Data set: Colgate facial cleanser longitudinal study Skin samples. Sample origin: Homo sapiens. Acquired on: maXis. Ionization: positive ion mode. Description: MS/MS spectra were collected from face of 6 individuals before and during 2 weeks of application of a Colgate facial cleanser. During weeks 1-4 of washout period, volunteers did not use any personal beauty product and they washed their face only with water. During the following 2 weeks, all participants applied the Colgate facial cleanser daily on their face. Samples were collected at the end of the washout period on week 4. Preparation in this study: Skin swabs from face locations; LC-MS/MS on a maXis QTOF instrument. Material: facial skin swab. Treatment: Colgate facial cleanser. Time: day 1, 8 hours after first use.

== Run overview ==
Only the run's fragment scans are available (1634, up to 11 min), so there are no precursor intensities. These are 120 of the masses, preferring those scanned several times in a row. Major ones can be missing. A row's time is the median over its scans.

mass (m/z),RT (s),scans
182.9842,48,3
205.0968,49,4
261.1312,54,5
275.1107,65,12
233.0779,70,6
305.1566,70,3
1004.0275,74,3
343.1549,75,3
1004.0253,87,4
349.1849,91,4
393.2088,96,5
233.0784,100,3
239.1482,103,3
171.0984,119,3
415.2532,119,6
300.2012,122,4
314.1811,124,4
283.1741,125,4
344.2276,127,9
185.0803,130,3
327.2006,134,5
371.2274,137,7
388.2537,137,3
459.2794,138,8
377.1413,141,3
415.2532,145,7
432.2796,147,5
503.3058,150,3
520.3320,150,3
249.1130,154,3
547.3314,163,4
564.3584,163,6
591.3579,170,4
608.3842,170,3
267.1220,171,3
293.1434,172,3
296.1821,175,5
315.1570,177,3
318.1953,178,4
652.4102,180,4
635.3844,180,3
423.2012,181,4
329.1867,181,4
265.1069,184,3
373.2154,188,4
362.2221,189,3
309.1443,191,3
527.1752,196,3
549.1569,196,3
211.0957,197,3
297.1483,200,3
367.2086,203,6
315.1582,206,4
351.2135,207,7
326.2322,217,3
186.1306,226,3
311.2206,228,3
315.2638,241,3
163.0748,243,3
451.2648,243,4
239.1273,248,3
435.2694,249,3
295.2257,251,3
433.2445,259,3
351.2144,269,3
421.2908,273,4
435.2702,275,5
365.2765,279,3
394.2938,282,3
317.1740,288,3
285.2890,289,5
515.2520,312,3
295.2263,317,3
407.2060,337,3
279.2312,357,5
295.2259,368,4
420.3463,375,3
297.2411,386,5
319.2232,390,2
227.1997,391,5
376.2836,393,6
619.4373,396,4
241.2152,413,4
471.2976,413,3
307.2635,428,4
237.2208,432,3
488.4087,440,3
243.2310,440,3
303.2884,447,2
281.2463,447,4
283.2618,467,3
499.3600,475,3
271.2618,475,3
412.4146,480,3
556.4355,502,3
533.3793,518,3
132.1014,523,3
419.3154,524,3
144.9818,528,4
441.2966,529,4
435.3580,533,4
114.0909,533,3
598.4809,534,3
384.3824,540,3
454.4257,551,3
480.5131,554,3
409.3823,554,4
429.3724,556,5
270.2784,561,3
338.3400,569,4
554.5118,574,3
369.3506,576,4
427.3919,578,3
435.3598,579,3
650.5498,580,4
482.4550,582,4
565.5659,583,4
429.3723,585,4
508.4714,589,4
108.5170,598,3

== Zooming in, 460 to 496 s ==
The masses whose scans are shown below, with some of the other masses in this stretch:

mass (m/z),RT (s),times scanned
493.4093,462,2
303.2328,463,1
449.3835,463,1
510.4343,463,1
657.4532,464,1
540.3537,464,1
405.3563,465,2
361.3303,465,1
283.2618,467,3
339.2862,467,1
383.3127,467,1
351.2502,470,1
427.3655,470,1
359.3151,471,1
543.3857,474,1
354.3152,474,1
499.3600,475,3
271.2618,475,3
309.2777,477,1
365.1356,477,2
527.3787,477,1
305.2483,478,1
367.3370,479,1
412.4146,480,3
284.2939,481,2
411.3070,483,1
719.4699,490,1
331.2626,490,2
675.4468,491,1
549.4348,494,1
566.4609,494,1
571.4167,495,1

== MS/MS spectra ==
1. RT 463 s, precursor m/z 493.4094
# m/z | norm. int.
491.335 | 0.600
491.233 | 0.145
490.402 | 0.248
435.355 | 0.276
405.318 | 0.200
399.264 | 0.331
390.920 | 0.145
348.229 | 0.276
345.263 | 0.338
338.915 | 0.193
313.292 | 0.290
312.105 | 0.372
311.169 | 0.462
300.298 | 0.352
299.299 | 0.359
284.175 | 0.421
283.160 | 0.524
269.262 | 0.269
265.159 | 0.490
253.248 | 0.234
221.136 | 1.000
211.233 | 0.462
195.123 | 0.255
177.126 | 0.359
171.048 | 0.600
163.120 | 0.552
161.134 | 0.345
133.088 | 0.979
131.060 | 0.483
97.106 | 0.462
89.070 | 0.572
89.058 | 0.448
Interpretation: Best ion formula, uncertain: C27H57O7+. Some main peaks are unassigned, so the spectrum may be mixed.

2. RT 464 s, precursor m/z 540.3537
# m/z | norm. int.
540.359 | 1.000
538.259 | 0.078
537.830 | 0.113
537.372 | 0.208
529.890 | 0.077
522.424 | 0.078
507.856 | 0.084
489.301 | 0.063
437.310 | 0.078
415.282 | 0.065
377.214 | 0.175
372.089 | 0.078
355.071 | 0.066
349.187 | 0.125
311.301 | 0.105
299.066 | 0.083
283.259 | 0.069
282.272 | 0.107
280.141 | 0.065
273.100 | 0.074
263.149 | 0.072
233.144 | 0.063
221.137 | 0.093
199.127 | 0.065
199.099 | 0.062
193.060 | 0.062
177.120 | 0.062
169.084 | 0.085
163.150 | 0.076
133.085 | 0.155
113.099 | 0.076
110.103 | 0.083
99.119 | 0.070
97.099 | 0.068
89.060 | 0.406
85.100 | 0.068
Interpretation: Low-mass fragments fit 89.060 C4H9O2+, 85.100 C6H13+. Often a marker: 89.060 (polyethylene glycol unit); isomers are possible. No confident formula. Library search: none.

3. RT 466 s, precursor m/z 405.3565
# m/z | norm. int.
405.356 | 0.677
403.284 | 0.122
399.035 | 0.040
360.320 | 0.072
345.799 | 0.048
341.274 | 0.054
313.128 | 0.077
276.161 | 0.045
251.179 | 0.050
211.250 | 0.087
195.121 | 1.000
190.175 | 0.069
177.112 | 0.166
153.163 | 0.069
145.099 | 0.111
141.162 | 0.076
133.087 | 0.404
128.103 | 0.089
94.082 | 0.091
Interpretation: Composition C23H49O5+; not identified further. This scan alone may not settle the call.

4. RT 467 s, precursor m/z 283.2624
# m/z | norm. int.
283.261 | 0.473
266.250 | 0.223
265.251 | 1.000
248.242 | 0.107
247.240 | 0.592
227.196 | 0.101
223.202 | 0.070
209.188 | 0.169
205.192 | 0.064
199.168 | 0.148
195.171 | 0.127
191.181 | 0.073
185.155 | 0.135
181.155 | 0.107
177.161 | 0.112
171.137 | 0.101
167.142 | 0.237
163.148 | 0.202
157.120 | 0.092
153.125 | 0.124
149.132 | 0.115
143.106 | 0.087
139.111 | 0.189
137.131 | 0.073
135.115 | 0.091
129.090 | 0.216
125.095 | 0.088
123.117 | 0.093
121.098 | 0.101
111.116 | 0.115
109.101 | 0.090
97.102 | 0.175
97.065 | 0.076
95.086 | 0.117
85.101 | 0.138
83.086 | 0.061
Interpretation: Composition C18H35O2+; not identified further. Confidence 1.00.
Assigned peaks:
83.086: C6H11+
85.101: C6H13+
95.086: C7H11+
97.065: C6H9O+
97.102: C7H13+
109.101: C8H13+
111.116: C8H15+
123.117: C9H15+
125.095: C8H13O+
129.090: C7H13O2+
135.115: C10H15+
137.131: C10H17+
139.111: C9H15O+
143.106: C8H15O2+
149.132: C11H17+
167.142: C11H19O+
171.137: C10H19O2+
185.155: C11H21O2+ loss of C7H14
199.168: C12H23O2+ loss of C6H12
209.188: C14H25O+ loss of C4H10O
247.240: C18H31+ loss of 2 H2O
265.251: C18H33O+ loss of H2O
283.261: C18H35O2+ precursor

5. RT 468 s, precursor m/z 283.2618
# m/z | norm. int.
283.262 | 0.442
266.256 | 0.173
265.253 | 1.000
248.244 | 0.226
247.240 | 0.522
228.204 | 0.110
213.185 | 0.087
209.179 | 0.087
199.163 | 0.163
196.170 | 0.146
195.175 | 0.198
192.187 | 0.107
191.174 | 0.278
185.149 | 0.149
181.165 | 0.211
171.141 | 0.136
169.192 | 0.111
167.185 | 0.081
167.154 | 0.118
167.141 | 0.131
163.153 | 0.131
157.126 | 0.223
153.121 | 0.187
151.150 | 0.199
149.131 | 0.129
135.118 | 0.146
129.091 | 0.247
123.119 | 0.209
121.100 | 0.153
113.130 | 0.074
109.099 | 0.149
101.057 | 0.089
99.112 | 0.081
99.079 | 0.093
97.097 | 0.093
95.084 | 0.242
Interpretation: Composition C18H35O2+; not identified further. Some main peaks are unassigned, so the spectrum may be mixed.

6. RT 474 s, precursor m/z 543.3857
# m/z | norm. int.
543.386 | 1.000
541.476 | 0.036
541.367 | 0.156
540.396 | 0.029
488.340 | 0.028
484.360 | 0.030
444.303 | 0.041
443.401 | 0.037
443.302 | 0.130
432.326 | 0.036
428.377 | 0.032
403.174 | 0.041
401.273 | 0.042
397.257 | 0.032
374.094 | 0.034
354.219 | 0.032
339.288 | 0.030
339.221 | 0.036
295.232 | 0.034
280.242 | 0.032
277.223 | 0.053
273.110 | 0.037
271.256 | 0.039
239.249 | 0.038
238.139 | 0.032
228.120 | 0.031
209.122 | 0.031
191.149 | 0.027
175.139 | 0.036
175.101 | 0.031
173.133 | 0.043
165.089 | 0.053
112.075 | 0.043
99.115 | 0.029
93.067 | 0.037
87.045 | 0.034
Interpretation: Low-mass fragments fit 173.133 C13H17+, 87.045 C4H7O2+. No confident formula. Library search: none.

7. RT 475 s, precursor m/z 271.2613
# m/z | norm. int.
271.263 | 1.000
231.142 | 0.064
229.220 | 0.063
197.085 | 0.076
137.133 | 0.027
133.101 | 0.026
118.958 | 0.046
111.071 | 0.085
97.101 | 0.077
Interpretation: Best ion formula, uncertain: C17H35O2+.

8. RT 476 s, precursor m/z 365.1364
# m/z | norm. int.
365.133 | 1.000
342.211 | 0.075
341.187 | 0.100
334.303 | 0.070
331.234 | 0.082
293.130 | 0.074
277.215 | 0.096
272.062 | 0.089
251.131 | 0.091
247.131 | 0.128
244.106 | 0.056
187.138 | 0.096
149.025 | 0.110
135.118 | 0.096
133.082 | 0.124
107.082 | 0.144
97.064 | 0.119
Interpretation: Best ion formula, uncertain: C20H22NaO5+. This scan alone may not settle the call.

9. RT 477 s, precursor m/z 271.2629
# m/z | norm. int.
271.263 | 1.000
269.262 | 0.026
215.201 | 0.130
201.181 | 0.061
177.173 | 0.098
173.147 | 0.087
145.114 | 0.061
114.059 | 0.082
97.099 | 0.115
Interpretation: Likely formula C17H34O2 ([M+H]+, ion C17H35O2+).

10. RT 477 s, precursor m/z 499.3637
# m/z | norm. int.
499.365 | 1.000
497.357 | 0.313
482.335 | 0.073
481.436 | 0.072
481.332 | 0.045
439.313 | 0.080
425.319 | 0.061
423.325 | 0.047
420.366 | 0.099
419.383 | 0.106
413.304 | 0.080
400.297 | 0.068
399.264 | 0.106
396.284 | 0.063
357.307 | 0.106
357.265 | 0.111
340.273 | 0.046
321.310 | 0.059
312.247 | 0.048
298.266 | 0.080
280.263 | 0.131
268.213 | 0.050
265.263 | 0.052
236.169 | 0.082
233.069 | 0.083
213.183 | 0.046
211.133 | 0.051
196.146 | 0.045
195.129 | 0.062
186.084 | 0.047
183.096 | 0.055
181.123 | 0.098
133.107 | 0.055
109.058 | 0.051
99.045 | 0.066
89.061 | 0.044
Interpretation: Precursor loses NH3 to 482.335. No confident formula. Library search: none.

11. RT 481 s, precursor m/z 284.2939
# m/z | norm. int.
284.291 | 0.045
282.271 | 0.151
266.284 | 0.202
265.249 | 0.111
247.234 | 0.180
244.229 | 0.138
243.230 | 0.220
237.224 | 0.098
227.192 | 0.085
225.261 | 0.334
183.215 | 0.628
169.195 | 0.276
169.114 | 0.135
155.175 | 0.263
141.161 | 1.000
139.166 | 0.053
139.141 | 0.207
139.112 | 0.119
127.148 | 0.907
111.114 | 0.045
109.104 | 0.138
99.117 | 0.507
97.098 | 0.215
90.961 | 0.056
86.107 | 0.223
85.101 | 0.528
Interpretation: Likely formula C18H37NO ([M+H]+, ion C18H38NO+). Some main peaks are unassigned, so the spectrum may be mixed.

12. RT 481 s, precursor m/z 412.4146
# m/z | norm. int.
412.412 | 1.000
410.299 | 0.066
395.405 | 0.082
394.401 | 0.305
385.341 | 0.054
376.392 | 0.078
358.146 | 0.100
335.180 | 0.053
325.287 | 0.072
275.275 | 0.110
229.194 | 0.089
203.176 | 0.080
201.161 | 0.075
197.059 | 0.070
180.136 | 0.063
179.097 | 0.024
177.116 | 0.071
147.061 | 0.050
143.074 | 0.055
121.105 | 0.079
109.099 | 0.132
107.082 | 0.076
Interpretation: Best ion formula, uncertain: C26H54NO2+.

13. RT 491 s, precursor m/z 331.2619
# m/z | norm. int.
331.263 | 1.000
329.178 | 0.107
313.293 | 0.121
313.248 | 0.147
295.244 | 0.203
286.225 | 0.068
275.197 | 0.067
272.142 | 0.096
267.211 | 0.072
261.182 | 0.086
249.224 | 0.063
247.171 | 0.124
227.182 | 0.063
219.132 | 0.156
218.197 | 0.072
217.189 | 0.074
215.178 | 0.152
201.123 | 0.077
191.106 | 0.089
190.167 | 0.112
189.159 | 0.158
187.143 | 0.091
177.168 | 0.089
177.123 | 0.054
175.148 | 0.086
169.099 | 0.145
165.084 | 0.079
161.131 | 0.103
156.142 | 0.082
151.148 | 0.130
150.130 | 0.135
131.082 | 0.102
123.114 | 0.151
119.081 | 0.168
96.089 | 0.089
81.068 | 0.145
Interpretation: Composition C22H35O2+; not identified further.

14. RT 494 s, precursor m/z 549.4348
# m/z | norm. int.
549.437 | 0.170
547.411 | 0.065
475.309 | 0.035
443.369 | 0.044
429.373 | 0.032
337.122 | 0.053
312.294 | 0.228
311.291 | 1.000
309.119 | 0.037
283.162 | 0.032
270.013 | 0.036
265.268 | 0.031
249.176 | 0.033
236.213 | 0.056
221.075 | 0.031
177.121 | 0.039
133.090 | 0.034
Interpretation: Likely formula C30H60O8 ([M+H]+, ion C30H61O8+). This scan alone may not settle the call. Confidence 0.77.
Possible structures for C30H60O8 [M+H]+ (probability):
CCCCCCCCCCCCCCCCCC(=O)OCCOCCOCCOCCOCCOCCO, p=26%
something else, p=74%
Assigned peaks:
311.291: C20H39O2+
443.369: C26H51O5+
549.437: C30H61O8+ precursor

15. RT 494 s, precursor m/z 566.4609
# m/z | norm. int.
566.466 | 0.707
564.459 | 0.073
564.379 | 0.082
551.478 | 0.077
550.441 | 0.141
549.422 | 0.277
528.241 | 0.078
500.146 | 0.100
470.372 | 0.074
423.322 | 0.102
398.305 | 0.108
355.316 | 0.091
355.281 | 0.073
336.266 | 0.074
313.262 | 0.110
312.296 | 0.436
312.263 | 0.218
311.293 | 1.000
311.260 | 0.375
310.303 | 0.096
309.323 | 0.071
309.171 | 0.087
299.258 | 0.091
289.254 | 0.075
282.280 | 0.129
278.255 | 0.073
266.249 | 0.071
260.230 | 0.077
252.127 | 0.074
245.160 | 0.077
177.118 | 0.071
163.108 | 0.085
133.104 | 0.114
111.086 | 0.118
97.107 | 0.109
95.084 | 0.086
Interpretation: Comes out with scan 14, and together they fit one molecule, C30H60O8, as [M+H]+ there and [M+NH4]+ here. That would make the ion C30H64NO8+.
Assigned peaks:
266.249: C17H32NO+
282.280: C18H36NO+
289.254: C20H33O+
299.258: C18H35O3+
311.293: C20H39O2+
566.466: C30H64NO8+ precursor

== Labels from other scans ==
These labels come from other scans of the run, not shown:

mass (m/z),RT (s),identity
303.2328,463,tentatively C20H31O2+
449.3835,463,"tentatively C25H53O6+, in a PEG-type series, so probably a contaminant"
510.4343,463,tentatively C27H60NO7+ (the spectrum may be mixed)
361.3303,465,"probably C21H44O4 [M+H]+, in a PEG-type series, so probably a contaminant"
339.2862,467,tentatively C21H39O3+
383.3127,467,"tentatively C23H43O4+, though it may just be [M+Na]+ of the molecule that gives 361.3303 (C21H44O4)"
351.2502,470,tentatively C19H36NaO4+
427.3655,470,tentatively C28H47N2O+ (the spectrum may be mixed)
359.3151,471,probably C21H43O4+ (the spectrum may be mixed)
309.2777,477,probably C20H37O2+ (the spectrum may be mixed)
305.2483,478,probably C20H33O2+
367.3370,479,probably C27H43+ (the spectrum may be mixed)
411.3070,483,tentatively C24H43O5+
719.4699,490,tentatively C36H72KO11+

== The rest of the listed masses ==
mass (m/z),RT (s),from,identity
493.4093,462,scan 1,"tentatively C27H57O7+ (the spectrum may be mixed), in a PEG-type series, so probably a contaminant"
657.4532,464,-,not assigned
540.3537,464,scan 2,not assigned
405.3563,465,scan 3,"probably C23H49O5+, in a PEG-type series, so probably a contaminant"
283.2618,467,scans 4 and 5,C18H35O2+
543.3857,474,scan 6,not assigned
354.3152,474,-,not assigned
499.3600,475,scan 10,not assigned
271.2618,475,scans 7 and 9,probably C17H34O2 [M+H]+
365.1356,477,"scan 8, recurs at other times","tentatively C20H22NaO5+ (perhaps background, or a peak's tail)"
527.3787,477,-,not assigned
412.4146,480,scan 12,tentatively C26H54NO2+
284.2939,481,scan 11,probably C18H37NO [M+H]+ (the spectrum may be mixed)
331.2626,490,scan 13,probably C22H35O2+
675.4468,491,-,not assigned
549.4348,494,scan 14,probably C30H60O8 [M+H]+
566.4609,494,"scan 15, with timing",probably [M+NH4]+ of the molecule that gives 549.4348 (C30H60O8)
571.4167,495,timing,probably [M+Na]+ of the molecule that gives 549.4348 (C30H60O8)

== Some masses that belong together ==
- At 494 s, 3 masses probably come from one molecule, C30H60O8: 549.4348 [M+H]+, 571.4167 [M+Na]+ and 566.4609 [M+NH4]+.